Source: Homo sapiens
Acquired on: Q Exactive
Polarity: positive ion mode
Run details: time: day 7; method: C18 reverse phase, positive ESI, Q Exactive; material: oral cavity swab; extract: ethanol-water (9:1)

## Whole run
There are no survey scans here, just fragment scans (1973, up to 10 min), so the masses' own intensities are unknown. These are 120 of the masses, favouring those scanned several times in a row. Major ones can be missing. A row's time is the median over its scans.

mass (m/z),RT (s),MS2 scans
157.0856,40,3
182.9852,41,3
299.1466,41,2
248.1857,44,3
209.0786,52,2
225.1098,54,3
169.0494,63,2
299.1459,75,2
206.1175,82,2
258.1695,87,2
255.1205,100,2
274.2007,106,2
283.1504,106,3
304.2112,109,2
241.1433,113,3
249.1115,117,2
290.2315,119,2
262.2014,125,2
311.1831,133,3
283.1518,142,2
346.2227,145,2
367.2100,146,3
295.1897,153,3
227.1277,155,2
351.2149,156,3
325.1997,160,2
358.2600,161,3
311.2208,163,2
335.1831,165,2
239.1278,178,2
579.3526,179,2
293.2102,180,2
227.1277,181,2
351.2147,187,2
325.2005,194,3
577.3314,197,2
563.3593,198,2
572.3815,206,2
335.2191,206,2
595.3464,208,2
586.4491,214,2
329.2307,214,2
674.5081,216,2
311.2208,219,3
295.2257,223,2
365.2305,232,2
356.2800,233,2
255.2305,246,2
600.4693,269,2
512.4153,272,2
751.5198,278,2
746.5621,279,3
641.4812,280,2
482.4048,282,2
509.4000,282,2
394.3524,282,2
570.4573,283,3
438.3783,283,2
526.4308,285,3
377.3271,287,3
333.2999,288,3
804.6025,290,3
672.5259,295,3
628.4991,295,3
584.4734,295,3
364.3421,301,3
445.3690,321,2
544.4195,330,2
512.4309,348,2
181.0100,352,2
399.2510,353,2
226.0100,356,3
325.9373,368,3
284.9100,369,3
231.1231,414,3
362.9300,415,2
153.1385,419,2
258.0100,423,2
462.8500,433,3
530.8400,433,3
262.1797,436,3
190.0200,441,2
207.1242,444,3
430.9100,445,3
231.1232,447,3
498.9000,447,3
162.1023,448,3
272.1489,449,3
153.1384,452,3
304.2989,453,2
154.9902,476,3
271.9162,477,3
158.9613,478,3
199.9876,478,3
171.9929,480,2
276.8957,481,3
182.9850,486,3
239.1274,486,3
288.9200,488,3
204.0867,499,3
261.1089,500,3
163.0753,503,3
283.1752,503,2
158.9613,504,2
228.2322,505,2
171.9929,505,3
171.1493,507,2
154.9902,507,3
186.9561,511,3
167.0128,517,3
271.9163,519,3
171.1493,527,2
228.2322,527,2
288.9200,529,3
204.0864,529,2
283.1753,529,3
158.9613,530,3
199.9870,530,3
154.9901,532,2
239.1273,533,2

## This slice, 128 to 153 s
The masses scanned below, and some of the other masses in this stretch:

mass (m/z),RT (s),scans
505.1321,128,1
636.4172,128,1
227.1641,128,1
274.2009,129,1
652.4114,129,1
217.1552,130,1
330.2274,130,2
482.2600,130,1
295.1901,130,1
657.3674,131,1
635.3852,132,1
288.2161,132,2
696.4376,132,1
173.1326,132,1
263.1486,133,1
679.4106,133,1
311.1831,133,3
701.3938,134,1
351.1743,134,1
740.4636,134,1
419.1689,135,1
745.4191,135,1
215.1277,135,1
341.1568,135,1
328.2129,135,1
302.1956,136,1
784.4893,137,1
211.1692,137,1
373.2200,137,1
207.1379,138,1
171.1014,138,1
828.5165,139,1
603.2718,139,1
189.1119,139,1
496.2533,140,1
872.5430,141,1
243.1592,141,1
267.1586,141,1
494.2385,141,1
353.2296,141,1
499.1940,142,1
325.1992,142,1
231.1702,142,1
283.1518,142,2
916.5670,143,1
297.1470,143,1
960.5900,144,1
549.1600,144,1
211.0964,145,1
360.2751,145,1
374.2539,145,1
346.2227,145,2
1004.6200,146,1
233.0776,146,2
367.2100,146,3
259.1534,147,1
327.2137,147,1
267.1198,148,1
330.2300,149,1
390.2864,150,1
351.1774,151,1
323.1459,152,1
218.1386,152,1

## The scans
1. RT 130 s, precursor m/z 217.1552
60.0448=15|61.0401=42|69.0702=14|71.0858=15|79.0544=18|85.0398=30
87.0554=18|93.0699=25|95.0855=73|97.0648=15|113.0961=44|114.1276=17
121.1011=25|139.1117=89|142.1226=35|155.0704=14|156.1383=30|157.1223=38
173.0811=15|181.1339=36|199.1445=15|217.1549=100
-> Ion C10H21N2O3+, likely [M+H]+ of C10H20N2O3; structure open.
Fragment ions:
- 217.1549: precursor
- 199.1445: C10H19N2O2+ loss of H2O
- 181.1339: C10H17N2O+ loss of 2 H2O
- 157.1223: C9H17O2+ loss of CH4N2O
- 156.1383: C9H18NO+ loss of CH3NO2
- 142.1226: C8H16NO+ loss of C2H5NO2
- 139.1117: C9H15O+ loss of CH6N2O2
- 121.1011: C9H13+
- 114.1276: C7H16N+
- 113.0961: C7H13O+
- 97.0648: C6H9O+
- 95.0855: C7H11+
- 93.0699: C7H9+
- 87.0554: C3H7N2O+
- 85.0398: C3H5N2O+
- 79.0544: C6H7+
- 71.0858: C5H11+
- 69.0702: C5H9+
- 60.0448: C2H6NO+

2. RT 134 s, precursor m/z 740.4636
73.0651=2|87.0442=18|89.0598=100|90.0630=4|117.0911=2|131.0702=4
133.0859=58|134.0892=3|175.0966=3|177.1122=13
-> [M+NH4]+ of C32H66O17, probably HO-PEG16-OH, OCCOCCOCCOCCOCCOCCOCCOCCOCCOCCOCCOCCOCCOCCOCCOCCO. Likely class: Organooxygen compounds.
Fragment ions:
- 177.1122: C8H17O4+ (*CCOCCOCCOCCO)
- 133.0859: C6H13O3+ (*CCOCCOCCO)
- 131.0702: C6H11O3+
- 89.0598: C4H9O2+ (*CCOCCO)
- 87.0442: C4H7O2+
Structure candidates for C32H66O17 [M+NH4]+, most likely first:
- 0.84 HO-PEG16-OH, OCCOCCOCCOCCOCCOCCOCCOCCOCCOCCOCCOCCOCCOCCOCCOCCO
- 0.16 other

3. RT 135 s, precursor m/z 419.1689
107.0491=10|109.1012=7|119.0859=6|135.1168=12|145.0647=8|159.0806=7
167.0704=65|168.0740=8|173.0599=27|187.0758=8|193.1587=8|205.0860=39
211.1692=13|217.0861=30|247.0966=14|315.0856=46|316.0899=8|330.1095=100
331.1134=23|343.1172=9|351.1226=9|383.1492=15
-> [M+H]+ of C22H26O8; best candidate, uncertain: syringaresinol, COc1cc(C2OCC3C(c4cc(OC)c(O)c(OC)c4)OCC23)cc(OC)c1O.
Fragment ions:
- 383.1492: C22H23O6+ loss of 2 H2O
- 351.1226: C21H19O5+
- 343.1172: C19H19O6+ loss of C3H8O2
- 330.1095: C18H18O6+•
- 315.0856: C17H15O6+
- 247.0966: C14H15O4+
- 217.0861: C13H13O3+
- 205.0860: C12H13O3+
- 193.1587: C13H21O+
- 187.0758: C12H11O2+
- 173.0599: C11H9O2+
- 167.0704: C9H11O3+
- 159.0806: C11H11O+
- 145.0647: C10H9O+
- 135.1168: C10H15+
- 119.0859: C9H11+
- 109.1012: C8H13+
- 107.0491: C7H7O+
Structure candidates for C22H26O8 [M+H]+, most likely first:
- 0.66 syringaresinol, COc1cc(C2OCC3C(c4cc(OC)c(O)c(OC)c4)OCC23)cc(OC)c1O
- 0.34 other

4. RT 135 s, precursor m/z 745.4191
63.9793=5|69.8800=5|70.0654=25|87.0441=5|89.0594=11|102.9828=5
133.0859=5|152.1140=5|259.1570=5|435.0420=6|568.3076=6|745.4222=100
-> Appears at about the same time as scan 2, and together they fit one molecule, C32H66O17, as [M+NH4]+ there and [M+Na]+ here. From this scan alone: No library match. No confident formula. Fragments with one fitting formula: 89.0594 C4H9O2+, 87.0441 C4H7O2+, 70.0654 C4H8N+. Possible markers: 89.0594 (polyethylene glycol unit), 70.0654 (proline immonium).

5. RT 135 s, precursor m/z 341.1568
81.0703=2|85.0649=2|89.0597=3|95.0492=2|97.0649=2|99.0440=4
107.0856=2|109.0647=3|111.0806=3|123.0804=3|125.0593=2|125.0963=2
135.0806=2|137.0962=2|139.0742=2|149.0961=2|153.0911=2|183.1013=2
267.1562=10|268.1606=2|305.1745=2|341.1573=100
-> Ion formula probably C15H26NaO7+. This ion alone may not settle the call.
Fragment ions:
- 341.1573: precursor
- 267.1562: C13H24NaO4+ loss of C2H2O3
- 183.1013: C10H15O3+
- 153.0911: C9H13O2+
- 149.0961: C10H13O+
- 139.0742: C8H11O2+
- 137.0962: C9H13O+
- 135.0806: C9H11O+
- 125.0963: C8H13O+
- 125.0593: C7H9O2+
- 123.0804: C8H11O+
- 111.0806: C7H11O+
- 109.0647: C7H9O+
- 107.0856: C8H11+
- 99.0440: C5H7O2+
- 97.0649: C6H9O+
- 95.0492: C6H7O+
- 89.0597: C4H9O2+
- 85.0649: C5H9O+
- 81.0703: C6H9+

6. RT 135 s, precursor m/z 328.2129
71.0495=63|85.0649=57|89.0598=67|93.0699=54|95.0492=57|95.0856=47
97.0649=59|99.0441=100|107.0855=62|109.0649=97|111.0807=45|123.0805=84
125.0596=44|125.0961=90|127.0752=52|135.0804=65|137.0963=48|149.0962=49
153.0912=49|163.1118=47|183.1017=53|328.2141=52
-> Ion C17H30NO5+, likely [M+NH4]+ of C17H26O5; structure open.
Fragment ions:
- 328.2141: precursor
- 183.1017: C10H15O3+
- 163.1118: C11H15O+
- 153.0912: C9H13O2+
- 149.0962: C10H13O+
- 137.0963: C9H13O+
- 135.0804: C9H11O+
- 127.0752: C7H11O2+
- 125.0961: C8H13O+
- 125.0596: C7H9O2+
- 123.0805: C8H11O+
- 111.0807: C7H11O+
- 109.0649: C7H9O+
- 107.0855: C8H11+
- 99.0441: C5H7O2+
- 97.0649: C6H9O+
- 95.0856: C7H11+
- 95.0492: C6H7O+
- 93.0699: C7H9+
- 85.0649: C5H9O+
- 71.0495: C4H7O+

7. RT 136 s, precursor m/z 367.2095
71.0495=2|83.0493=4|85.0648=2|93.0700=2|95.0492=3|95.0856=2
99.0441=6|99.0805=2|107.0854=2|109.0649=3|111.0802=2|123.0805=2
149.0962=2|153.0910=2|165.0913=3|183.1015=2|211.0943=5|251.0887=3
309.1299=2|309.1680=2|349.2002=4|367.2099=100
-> Ion C20H31O6+, likely [M+H]+ of C20H30O6; structure open. A better scan would help confirm this.
Fragment ions:
- 367.2099: precursor
- 349.2002: C20H29O5+ loss of H2O
- 309.1680: C17H25O5+ loss of C3H6O
- 183.1015: C10H15O3+
- 165.0913: C10H13O2+
- 153.0910: C9H13O2+
- 149.0962: C10H13O+
- 123.0805: C8H11O+
- 111.0802: C7H11O+
- 109.0649: C7H9O+
- 107.0854: C8H11+
- 99.0805: C6H11O+
- 99.0441: C5H7O2+
- 95.0856: C7H11+
- 95.0492: C6H7O+
- 93.0700: C7H9+
- 85.0648: C5H9O+
- 83.0493: C5H7O+
- 71.0495: C4H7O+

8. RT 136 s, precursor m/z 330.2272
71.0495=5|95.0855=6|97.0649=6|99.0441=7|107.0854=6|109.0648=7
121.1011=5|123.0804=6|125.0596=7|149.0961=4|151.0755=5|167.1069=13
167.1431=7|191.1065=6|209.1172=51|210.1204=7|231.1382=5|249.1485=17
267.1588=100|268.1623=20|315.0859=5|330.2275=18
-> Ion C17H32NO5+, likely [M+NH4]+ of C17H28O5; structure open.
Fragment ions:
- 330.2275: precursor
- 267.1588: C15H23O4+
- 249.1485: C15H21O3+
- 231.1382: C15H19O2+
- 167.1431: C11H19O+
- 167.1069: C10H15O2+
- 151.0755: C9H11O2+
- 149.0961: C10H13O+
- 125.0596: C7H9O2+
- 123.0804: C8H11O+
- 121.1011: C9H13+
- 109.0648: C7H9O+
- 107.0854: C8H11+
- 99.0441: C5H7O2+
- 97.0649: C6H9O+
- 95.0855: C7H11+
- 71.0495: C4H7O+
Structure candidates for C17H28O5 [M+NH4]+, most likely first:
- 0.23 Arteether, CCOC1OC2OC3(C)CCC4C(C)CCC(C1C)C24OO3
- 0.77 other

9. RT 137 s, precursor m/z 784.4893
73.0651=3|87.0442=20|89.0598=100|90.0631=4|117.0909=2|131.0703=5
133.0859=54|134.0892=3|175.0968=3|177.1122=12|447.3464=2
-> [M+NH4]+ of C34H70O18, probably HO-PEG17-OH, OCCOCCOCCOCCOCCOCCOCCOCCOCCOCCOCCOCCOCCOCCOCCOCCOCCO. Likely class: Organooxygen compounds.
Fragment ions:
- 177.1122: C8H17O4+ (*CCOCCOCCOCCO)
- 133.0859: C6H13O3+ (*CCOCCOCCO)
- 131.0703: C6H11O3+
- 89.0598: C4H9O2+ (*CCOCCO)
- 87.0442: C4H7O2+
Structure candidates for C34H70O18 [M+NH4]+, most likely first:
- 0.87 HO-PEG17-OH, OCCOCCOCCOCCOCCOCCOCCOCCOCCOCCOCCOCCOCCOCCOCCOCCOCCO
- 0.13 other

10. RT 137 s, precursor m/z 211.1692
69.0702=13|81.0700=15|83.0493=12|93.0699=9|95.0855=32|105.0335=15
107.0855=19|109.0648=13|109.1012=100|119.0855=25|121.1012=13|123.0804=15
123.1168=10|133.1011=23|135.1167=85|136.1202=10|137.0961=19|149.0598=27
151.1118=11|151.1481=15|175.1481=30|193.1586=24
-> Ion C13H23O2+, likely [M+H]+ of C13H22O2; structure open.
Fragment ions:
- 193.1586: C13H21O+ loss of H2O
- 175.1481: C13H19+ loss of 2 H2O
- 151.1481: C11H19+ loss of C2H4O2
- 151.1118: C10H15O+ loss of C3H8O
- 137.0961: C9H13O+ loss of C4H10O
- 135.1167: C10H15+ loss of C3H8O2
- 133.1011: C10H13+
- 123.1168: C9H15+ loss of C4H8O2
- 123.0804: C8H11O+ loss of C5H12O
- 121.1012: C9H13+ loss of C4H10O2
- 109.1012: C8H13+
- 109.0648: C7H9O+
- 107.0855: C8H11+
- 95.0855: C7H11+
- 93.0699: C7H9+
- 83.0493: C5H7O+
- 81.0700: C6H9+
- 69.0702: C5H9+

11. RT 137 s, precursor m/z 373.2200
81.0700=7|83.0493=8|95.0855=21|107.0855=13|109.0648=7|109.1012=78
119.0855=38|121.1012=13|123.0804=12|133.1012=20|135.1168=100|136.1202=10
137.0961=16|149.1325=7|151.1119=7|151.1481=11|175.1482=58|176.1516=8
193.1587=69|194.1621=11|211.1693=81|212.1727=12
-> Ion C19H33O7+, likely [M+H]+ of C19H32O7; structure open. Likely class: Fatty Acyls.
Fragment ions:
- 211.1693: C13H23O2+
- 193.1587: C13H21O+
- 175.1482: C13H19+
- 151.1481: C11H19+
- 151.1119: C10H15O+
- 149.1325: C11H17+
- 137.0961: C9H13O+
- 135.1168: C10H15+
- 133.1012: C10H13+
- 123.0804: C8H11O+
- 121.1012: C9H13+
- 119.0855: C9H11+
- 109.1012: C8H13+
- 109.0648: C7H9O+
- 107.0855: C8H11+
- 95.0855: C7H11+
- 83.0493: C5H7O+
- 81.0700: C6H9+
Structure candidates for C19H32O7 [M+H]+, most likely first:
- 0.12 CC1=CC(=O)CC(C)(C)C1CCC(C)OC1OC(CO)C(O)C(O)C1O
- 0.88 other

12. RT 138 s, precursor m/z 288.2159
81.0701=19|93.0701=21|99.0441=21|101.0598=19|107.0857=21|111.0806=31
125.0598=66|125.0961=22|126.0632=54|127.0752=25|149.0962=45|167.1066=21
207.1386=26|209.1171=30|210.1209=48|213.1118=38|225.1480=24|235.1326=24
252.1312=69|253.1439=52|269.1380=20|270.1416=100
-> Ion formula probably C15H30NO4+. A better scan would help confirm this.
Fragment ions:
- 225.1480: C13H21O3+
- 207.1386: C13H19O2+
- 149.0962: C10H13O+
- 127.0752: C7H11O2+
- 125.0961: C8H13O+
- 125.0598: C7H9O2+
- 111.0806: C7H11O+
- 107.0857: C8H11+
- 101.0598: C5H9O2+
- 99.0441: C5H7O2+
- 93.0701: C7H9+
- 81.0701: C6H9+

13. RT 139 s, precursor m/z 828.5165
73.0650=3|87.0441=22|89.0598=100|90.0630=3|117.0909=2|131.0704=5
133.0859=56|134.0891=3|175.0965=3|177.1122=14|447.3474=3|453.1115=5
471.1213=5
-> [M+NH4]+ of C36H74O19, probably OCCOCCOCCOCCOCCOCCOCCOCCOCCOCCOCCOCCOCCOCCOCCOCCOCCOCCO. Likely class: Organooxygen compounds.
Fragment ions:
- 177.1122: C8H17O4+ (*CCOCCOCCOCCO)
- 133.0859: C6H13O3+ (*CCOCCOCCO)
- 131.0704: C6H11O3+
- 89.0598: C4H9O2+ (*CCOCCO)
- 87.0441: C4H7O2+
Structure candidates for C36H74O19 [M+NH4]+, most likely first:
- 0.70 OCCOCCOCCOCCOCCOCCOCCOCCOCCOCCOCCOCCOCCOCCOCCOCCOCCOCCO
- 0.30 other

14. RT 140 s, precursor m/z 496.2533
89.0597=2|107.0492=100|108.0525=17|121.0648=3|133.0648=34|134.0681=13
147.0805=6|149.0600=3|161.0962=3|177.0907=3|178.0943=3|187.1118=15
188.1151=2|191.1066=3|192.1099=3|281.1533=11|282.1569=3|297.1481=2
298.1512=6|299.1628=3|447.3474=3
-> Tentatively OCC1OC(OC(CCc2ccc(O)cc2)CC(O)CCc2ccc(O)cc2)C(O)C(O)C1O or a related isomer (C25H34O9, [M+NH4]+).
Fragment ions:
- 298.1512: C11H24NO8+
- 187.1118: C13H15O+
- 147.0805: C10H11O+
- 133.0648: C9H9O+
- 107.0492: C7H7O+

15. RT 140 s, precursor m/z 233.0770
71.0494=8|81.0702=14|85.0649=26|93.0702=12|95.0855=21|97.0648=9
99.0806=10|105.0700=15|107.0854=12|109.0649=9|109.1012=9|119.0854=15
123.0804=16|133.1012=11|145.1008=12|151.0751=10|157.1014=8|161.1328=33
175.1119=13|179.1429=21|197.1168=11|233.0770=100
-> Ion formula probably C11H14NaO4+. This ion alone may not settle the call.
Fragment ions:
- 233.0770: precursor
- 151.0751: C9H11O2+ loss of C2H3NaO2
- 123.0804: C8H11O+
- 119.0854: C9H11+
- 109.1012: C8H13+
- 109.0649: C7H9O+
- 107.0854: C8H11+
- 105.0700: C8H9+
- 99.0806: C6H11O+
- 97.0648: C6H9O+
- 95.0855: C7H11+
- 93.0702: C7H9+
- 85.0649: C5H9O+
- 81.0702: C6H9+
- 71.0494: C4H7O+

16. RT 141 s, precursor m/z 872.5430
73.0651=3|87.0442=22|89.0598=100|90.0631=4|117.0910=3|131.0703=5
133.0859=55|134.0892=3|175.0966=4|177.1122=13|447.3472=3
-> [M+NH4]+ of C38H78O20, probably OCCOCCOCCOCCOCCOCCOCCOCCOCCOCCOCCOCCOCCOCCOCCOCCOCCOCCOCCO. Likely class: Organooxygen compounds.
Fragment ions:
- 177.1122: C8H17O4+ (*CCOCCOCCOCCO)
- 133.0859: C6H13O3+ (*CCOCCOCCO)
- 131.0703: C6H11O3+
- 89.0598: C4H9O2+ (*CCOCCO)
- 87.0442: C4H7O2+
Structure candidates for C38H78O20 [M+NH4]+, most likely first:
- 0.73 OCCOCCOCCOCCOCCOCCOCCOCCOCCOCCOCCOCCOCCOCCOCCOCCOCCOCCOCCO
- 0.27 other

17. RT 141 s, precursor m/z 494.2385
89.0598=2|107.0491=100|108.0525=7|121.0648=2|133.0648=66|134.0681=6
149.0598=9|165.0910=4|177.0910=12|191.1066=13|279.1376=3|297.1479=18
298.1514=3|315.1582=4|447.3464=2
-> C25H32O9, seen as [M+NH4]+. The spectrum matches 1,7-bis(4-hydroxyphenyl)-5-[(2R,3R,4S,5S,6R)-3,4,5-trihydroxy-6-(hydroxymethyl)oxan-2-yl]oxyheptan-3-one, O=C(CCc1ccc(O)cc1)CC(CCc1ccc(O)cc1)OC1OC(CO)C(O)C(O)C1O (MSI level 2). Isomers are not excluded. Belongs to Diarylheptanoids.
Fragment ions:
- 315.1582: C19H23O4+
- 297.1479: C19H21O3+
- 191.1066: C12H15O2+
- 177.0910: C11H13O2+
- 165.0910: C10H13O2+
- 149.0598: C9H9O2+
- 133.0648: C9H9O+
- 121.0648: C8H9O+
- 107.0491: C7H7O+

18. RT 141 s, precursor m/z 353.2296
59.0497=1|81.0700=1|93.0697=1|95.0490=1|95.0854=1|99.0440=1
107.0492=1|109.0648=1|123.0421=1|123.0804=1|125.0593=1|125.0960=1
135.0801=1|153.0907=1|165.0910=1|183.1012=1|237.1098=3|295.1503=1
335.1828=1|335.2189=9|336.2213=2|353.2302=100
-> Ion C18H34NaO5+, likely [M+Na]+ of C18H34O5; structure open.
Fragment ions:
- 353.2302: precursor
- 335.2189: C18H32NaO4+ loss of H2O
- 295.1503: C14H24NaO5+ loss of C4H10
- 237.1098: C11H18NaO4+
- 183.1012: C10H15O3+
- 165.0910: C10H13O2+
- 153.0907: C9H13O2+
- 135.0801: C9H11O+
- 125.0960: C8H13O+
- 125.0593: C7H9O2+
- 123.0804: C8H11O+
- 123.0421: C5H8NaO2+
- 109.0648: C7H9O+
- 107.0492: C7H7O+
- 99.0440: C5H7O2+
- 95.0854: C7H11+
- 95.0490: C6H7O+
- 93.0697: C7H9+
- 81.0700: C6H9+
- 59.0497: C3H7O+

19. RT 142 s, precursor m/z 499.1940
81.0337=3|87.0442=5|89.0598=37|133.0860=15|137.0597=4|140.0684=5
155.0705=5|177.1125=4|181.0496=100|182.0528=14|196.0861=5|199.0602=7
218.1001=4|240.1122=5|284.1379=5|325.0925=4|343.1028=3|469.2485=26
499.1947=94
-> Elutes with scan 17, and together they fit one molecule, C25H32O9, as [M+NH4]+ there and [M+Na]+ here. That would make the ion C25H32NaO9+.
Fragment ions:
- 499.1947: precursor
- 199.0602: C9H11O5+
- 181.0496: C9H9O4+
- 155.0705: C8H11O3+
- 133.0860: C6H13O3+
- 89.0598: C4H9O2+
- 87.0442: C4H7O2+

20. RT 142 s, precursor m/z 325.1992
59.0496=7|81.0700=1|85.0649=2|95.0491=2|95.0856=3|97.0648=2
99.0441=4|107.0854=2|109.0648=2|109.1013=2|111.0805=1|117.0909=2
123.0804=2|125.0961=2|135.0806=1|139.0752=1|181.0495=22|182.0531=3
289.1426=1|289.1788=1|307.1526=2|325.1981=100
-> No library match. Formula candidates: C18H29O5+, score 0.72. Assuming C18H29O5+: assigned ions: 289.1788 C18H25O3+, 181.0495 C9H9O4+, 139.0752 C8H11O2+, 135.0806 C9H11O+, 125.0961 C8H13O+, 123.0804 C8H11O+, 117.0909 C6H13O2+, 111.0805 C7H11O+, 109.1013 C8H13+, 109.0648 C7H9O+, 107.0854 C8H11+, 99.0441 C5H7O2+, 97.0648 C6H9O+, 95.0856 C7H11+, 95.0491 C6H7O+, 85.0649 C5H9O+, 81.0700 C6H9+, 59.0496 C3H7O+.

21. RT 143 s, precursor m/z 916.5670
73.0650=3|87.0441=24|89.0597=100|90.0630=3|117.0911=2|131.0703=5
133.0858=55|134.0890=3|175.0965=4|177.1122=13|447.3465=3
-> [M+NH4]+ of C40H82O21, probably OCCOCCOCCOCCOCCOCCOCCOCCOCCOCCOCCOCCOCCOCCOCCOCCOCCOCCOCCOCCO. Likely class: Organooxygen compounds.
Fragment ions:
- 177.1122: C8H17O4+ (*CCOCCOCCOCCO)
- 133.0858: C6H13O3+ (*CCOCCOCCO)
- 131.0703: C6H11O3+
- 89.0597: C4H9O2+ (*CCOCCO)
- 87.0441: C4H7O2+
Structure candidates for C40H82O21 [M+NH4]+, most likely first:
- 0.77 OCCOCCOCCOCCOCCOCCOCCOCCOCCOCCOCCOCCOCCOCCOCCOCCOCCOCCOCCOCCO
- 0.23 other

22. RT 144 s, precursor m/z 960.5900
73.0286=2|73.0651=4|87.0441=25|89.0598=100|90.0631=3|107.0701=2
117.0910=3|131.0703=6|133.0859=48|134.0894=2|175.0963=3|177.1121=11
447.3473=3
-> [M+NH4]+ of C42H86O22, probably OCCOCCOCCOCCOCCOCCOCCOCCOCCOCCOCCOCCOCCOCCOCCOCCOCCOCCOCCOCCOCCO. Likely class: Organooxygen compounds.
Fragment ions:
- 177.1121: C8H17O4+ (*CCOCCOCCOCCO)
- 133.0859: C6H13O3+ (*CCOCCOCCO)
- 131.0703: C6H11O3+
- 89.0598: C4H9O2+ (*CCOCCO)
- 87.0441: C4H7O2+
Structure candidates for C42H86O22 [M+NH4]+, most likely first:
- 0.77 OCCOCCOCCOCCOCCOCCOCCOCCOCCOCCOCCOCCOCCOCCOCCOCCOCCOCCOCCOCCOCCO
- 0.23 other

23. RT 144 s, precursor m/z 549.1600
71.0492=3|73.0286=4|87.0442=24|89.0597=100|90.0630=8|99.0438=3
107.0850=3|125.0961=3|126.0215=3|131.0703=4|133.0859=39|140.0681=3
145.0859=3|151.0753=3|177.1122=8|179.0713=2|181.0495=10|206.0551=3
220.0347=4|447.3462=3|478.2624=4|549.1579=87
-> Ion C24H30NaO13+, likely [M+Na]+ of C24H30O13; structure open.
Fragment ions:
- 549.1579: precursor
- 181.0495: C9H9O4+
- 177.1122: C8H17O4+
- 133.0859: C6H13O3+
- 89.0597: C4H9O2+
- 87.0442: C4H7O2+
- 73.0286: C3H5O2+

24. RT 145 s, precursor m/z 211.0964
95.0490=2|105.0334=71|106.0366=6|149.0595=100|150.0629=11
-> Tentatively 2-(2-Hydroxyethoxy)ethyl benzoate, O=C(OCCOCCO)c1ccccc1 or a related isomer (C11H14O4, [M+H]+). Likely class: Benzene and substituted derivatives.
Fragment ions:
- 149.0595: C9H9O2+ loss of C2H6O2
- 105.0334: C7H5O+
Structure candidates for C11H14O4 [M+H]+, most likely first:
- 0.22 2-(2-Hydroxyethoxy)ethyl benzoate, O=C(OCCOCCO)c1ccccc1
- 0.78 other

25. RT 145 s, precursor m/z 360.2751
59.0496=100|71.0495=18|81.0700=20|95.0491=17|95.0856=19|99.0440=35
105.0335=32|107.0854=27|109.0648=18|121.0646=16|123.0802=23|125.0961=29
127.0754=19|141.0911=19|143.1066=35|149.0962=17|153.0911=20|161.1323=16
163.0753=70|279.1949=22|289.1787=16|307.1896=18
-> Ion C19H38NO5+, likely [M+NH4]+ of C19H34O5; structure open.
Fragment ions:
- 279.1949: C17H27O3+
- 163.0753: C10H11O2+
- 161.1323: C12H17+
- 153.0911: C9H13O2+
- 149.0962: C10H13O+
- 143.1066: C8H15O2+
- 141.0911: C8H13O2+
- 127.0754: C7H11O2+
- 125.0961: C8H13O+
- 123.0802: C8H11O+
- 121.0646: C8H9O+
- 109.0648: C7H9O+
- 107.0854: C8H11+
- 105.0335: C7H5O+
- 99.0440: C5H7O2+
- 95.0856: C7H11+
- 95.0491: C6H7O+
- 81.0700: C6H9+
- 71.0495: C4H7O+
- 59.0496: C3H7O+

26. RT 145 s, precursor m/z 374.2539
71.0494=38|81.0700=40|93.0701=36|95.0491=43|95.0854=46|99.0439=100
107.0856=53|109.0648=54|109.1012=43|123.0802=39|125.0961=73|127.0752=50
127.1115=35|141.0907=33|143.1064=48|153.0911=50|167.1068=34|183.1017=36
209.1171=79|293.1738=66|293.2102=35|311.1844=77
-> Ion C19H36NO6+, likely [M+NH4]+ of C19H32O6; structure open.
Fragment ions:
- 311.1844: C17H27O5+
- 293.2102: C18H29O3+
- 293.1738: C17H25O4+
- 183.1017: C10H15O3+
- 167.1068: C10H15O2+
- 153.0911: C9H13O2+
- 143.1064: C8H15O2+
- 141.0907: C8H13O2+
- 127.1115: C8H15O+
- 127.0752: C7H11O2+
- 125.0961: C8H13O+
- 123.0802: C8H11O+
- 109.1012: C8H13+
- 109.0648: C7H9O+
- 107.0856: C8H11+
- 99.0439: C5H7O2+
- 95.0854: C7H11+
- 95.0491: C6H7O+
- 93.0701: C7H9+
- 81.0700: C6H9+
- 71.0494: C4H7O+

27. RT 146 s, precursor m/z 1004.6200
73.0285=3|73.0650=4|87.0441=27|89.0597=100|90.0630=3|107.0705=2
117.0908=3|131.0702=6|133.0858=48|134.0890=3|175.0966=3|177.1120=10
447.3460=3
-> [M+NH4]+ of C44H90O23, probably OCCOCCOCCOCCOCCOCCOCCOCCOCCOCCOCCOCCOCCOCCOCCOCCOCCOCCOCCOCCOCCOCCO. Likely class: Organooxygen compounds.
Fragment ions:
- 177.1120: C8H17O4+ (*CCOCCOCCOCCO)
- 133.0858: C6H13O3+ (*CCOCCOCCO)
- 131.0702: C6H11O3+
- 89.0597: C4H9O2+ (*CCOCCO)
- 87.0441: C4H7O2+
Structure candidates for C44H90O23 [M+NH4]+, most likely first:
- 0.75 OCCOCCOCCOCCOCCOCCOCCOCCOCCOCCOCCOCCOCCOCCOCCOCCOCCOCCOCCOCCOCCOCCO
- 0.25 other

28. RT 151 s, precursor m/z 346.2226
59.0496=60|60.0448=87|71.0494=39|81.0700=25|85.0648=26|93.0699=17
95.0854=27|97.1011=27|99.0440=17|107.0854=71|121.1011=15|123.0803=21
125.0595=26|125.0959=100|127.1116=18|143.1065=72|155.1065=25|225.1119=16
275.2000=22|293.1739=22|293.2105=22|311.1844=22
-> Ion formula probably C17H32NO6+.
Fragment ions:
- 311.1844: C17H27O5+ loss of H2O + NH3
- 293.1739: C17H25O4+ loss of 2 H2O + NH3
- 155.1065: C9H15O2+
- 143.1065: C8H15O2+
- 127.1116: C8H15O+
- 125.0959: C8H13O+
- 125.0595: C7H9O2+
- 123.0803: C8H11O+
- 121.1011: C9H13+
- 107.0854: C8H11+
- 99.0440: C5H7O2+
- 97.1011: C7H13+
- 95.0854: C7H11+
- 93.0699: C7H9+
- 85.0648: C5H9O+
- 81.0700: C6H9+
- 71.0494: C4H7O+
- 59.0496: C3H7O+

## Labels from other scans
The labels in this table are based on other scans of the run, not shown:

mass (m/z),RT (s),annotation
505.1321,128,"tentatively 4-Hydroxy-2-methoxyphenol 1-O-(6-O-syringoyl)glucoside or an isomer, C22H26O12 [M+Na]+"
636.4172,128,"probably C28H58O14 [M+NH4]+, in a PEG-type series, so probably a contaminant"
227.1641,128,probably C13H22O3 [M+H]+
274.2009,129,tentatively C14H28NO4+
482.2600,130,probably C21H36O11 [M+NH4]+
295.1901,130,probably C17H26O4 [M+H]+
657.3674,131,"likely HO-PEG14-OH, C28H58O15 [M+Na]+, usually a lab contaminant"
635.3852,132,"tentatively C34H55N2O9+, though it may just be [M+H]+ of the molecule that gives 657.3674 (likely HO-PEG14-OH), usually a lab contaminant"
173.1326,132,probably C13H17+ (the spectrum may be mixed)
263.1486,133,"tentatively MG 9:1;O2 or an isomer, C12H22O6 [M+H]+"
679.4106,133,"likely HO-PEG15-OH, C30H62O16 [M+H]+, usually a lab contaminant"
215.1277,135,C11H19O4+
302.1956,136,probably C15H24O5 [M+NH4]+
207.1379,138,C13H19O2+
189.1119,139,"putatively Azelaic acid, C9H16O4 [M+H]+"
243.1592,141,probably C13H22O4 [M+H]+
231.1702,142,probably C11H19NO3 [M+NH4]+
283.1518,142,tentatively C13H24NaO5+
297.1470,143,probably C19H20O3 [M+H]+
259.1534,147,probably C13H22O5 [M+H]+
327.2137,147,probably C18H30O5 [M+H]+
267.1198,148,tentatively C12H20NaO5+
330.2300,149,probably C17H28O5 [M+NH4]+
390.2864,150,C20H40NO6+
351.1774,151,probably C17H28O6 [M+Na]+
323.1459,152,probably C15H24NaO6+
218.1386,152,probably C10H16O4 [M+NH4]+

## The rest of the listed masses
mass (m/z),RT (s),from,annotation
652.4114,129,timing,"probably [M+NH4]+ of the molecule that gives 657.3674 (likely HO-PEG14-OH), usually a lab contaminant"
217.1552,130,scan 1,probably C10H20N2O3 [M+H]+
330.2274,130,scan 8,probably C17H28O5 [M+NH4]+
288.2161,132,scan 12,tentatively C15H30NO4+
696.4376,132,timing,"probably [M+NH4]+ of the molecule that gives 679.4106 (likely HO-PEG15-OH), usually a lab contaminant"
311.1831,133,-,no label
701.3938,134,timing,"probably [M+Na]+ of the molecule that gives 679.4106 (likely HO-PEG15-OH), usually a lab contaminant"
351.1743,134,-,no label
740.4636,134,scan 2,"likely HO-PEG16-OH, C32H66O17 [M+NH4]+, usually a lab contaminant"
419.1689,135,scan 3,"tentatively syringaresinol, C22H26O8 [M+H]+"
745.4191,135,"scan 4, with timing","probably [M+Na]+ of the molecule that gives 740.4636 (likely HO-PEG16-OH), usually a lab contaminant"
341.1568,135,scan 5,tentatively C15H26NaO7+
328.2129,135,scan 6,probably C17H26O5 [M+NH4]+
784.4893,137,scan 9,"likely HO-PEG17-OH, C34H70O18 [M+NH4]+, usually a lab contaminant"
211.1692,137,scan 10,probably C13H22O2 [M+H]+
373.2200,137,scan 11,probably C19H32O7 [M+H]+
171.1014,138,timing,probably [M+H-H2O]+ of the molecule that gives 189.1119 (putatively Azelaic acid)
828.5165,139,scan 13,"likely OCCOCCOCCOCCOCCOCCOCCOCCOCCOCCOCCOCCOCCOCCOCCOCCOCCOCCO, C36H74O19 [M+NH4]+, usually a lab contaminant"
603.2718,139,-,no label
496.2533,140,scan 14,"tentatively OCC1OC(OC(CCc2ccc(O)cc2)CC(O)CCc2ccc(O)cc2)C(O)C(O)C1O or an isomer, C25H34O9 [M+NH4]+"
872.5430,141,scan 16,"likely OCCOCCOCCOCCOCCOCCOCCOCCOCCOCCOCCOCCOCCOCCOCCOCCOCCOCCOCCO, C38H78O20 [M+NH4]+, usually a lab contaminant"
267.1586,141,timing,probably [M+H-H2O]+ of the molecule that gives 302.1956 (C15H24O5)
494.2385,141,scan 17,"putatively 1,7-bis(4-hydroxyphenyl)-5-[(2R,3R,4S,5S,6R)-3,4,5-trihydroxy-6-(hydroxymethyl)oxan-2-yl]oxyheptan-3-one or an isomer, C25H32O9 [M+NH4]+"
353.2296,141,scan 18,probably C18H34O5 [M+Na]+
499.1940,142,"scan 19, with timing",probably [M+Na]+ of the molecule that gives 494.2385 (C25H32O9)
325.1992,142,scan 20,no label
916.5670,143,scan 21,"likely OCCOCCOCCOCCOCCOCCOCCOCCOCCOCCOCCOCCOCCOCCOCCOCCOCCOCCOCCOCCO, C40H82O21 [M+NH4]+, usually a lab contaminant"
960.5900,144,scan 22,"likely OCCOCCOCCOCCOCCOCCOCCOCCOCCOCCOCCOCCOCCOCCOCCOCCOCCOCCOCCOCCOCCO, C42H86O22 [M+NH4]+, usually a lab contaminant"
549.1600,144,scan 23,probably C24H30O13 [M+Na]+
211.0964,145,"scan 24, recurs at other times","tentatively 2-(2-Hydroxyethoxy)ethyl benzoate or an isomer, C11H14O4 [M+H]+, usually a lab contaminant (perhaps background, or a peak's tail)"
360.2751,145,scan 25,probably C19H34O5 [M+NH4]+
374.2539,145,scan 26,probably C19H32O6 [M+NH4]+
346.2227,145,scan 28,tentatively C17H32NO6+
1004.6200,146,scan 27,"likely OCCOCCOCCOCCOCCOCCOCCOCCOCCOCCOCCOCCOCCOCCOCCOCCOCCOCCOCCOCCOCCOCCO, C44H90O23 [M+NH4]+, usually a lab contaminant"
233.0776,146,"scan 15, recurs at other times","tentatively C11H14NaO4+ (perhaps background, or a peak's tail)"
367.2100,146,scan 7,probably C20H30O6 [M+H]+

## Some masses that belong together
- At 131 s, 2 masses probably come from one molecule, likely HO-PEG14-OH (C28H58O15), usually a lab contaminant: 657.3674 [M+Na]+ and 652.4114 [M+NH4]+.
- At 133 s, 3 masses probably come from one molecule, likely HO-PEG15-OH (C30H62O16), usually a lab contaminant: 679.4106 [M+H]+, 701.3938 [M+Na]+ and 696.4376 [M+NH4]+.
- At 134 s, 2 masses probably come from one molecule, likely HO-PEG16-OH (C32H66O17), usually a lab contaminant: 740.4636 [M+NH4]+ and 745.4191 [M+Na]+.
- At 136 s, 2 masses probably come from one molecule, C15H24O5: 302.1956 [M+NH4]+ and 267.1586 [M+H-H2O]+.
- At 139 s, 2 masses probably come from one molecule, putatively Azelaic acid (C9H16O4): 189.1119 [M+H]+ and 171.1014 [M+H-H2O]+.
- At 141 s, 2 masses probably come from one molecule, putatively 1,7-bis(4-hydroxyphenyl)-5-[(2R,3R,4S,5S,6R)-3,4,5-trihydroxy-6-(hydroxymethyl)oxan-2-yl]oxyheptan-3-one or an isomer (C25H32O9): 494.2385 [M+NH4]+ and 499.1940 [M+Na]+.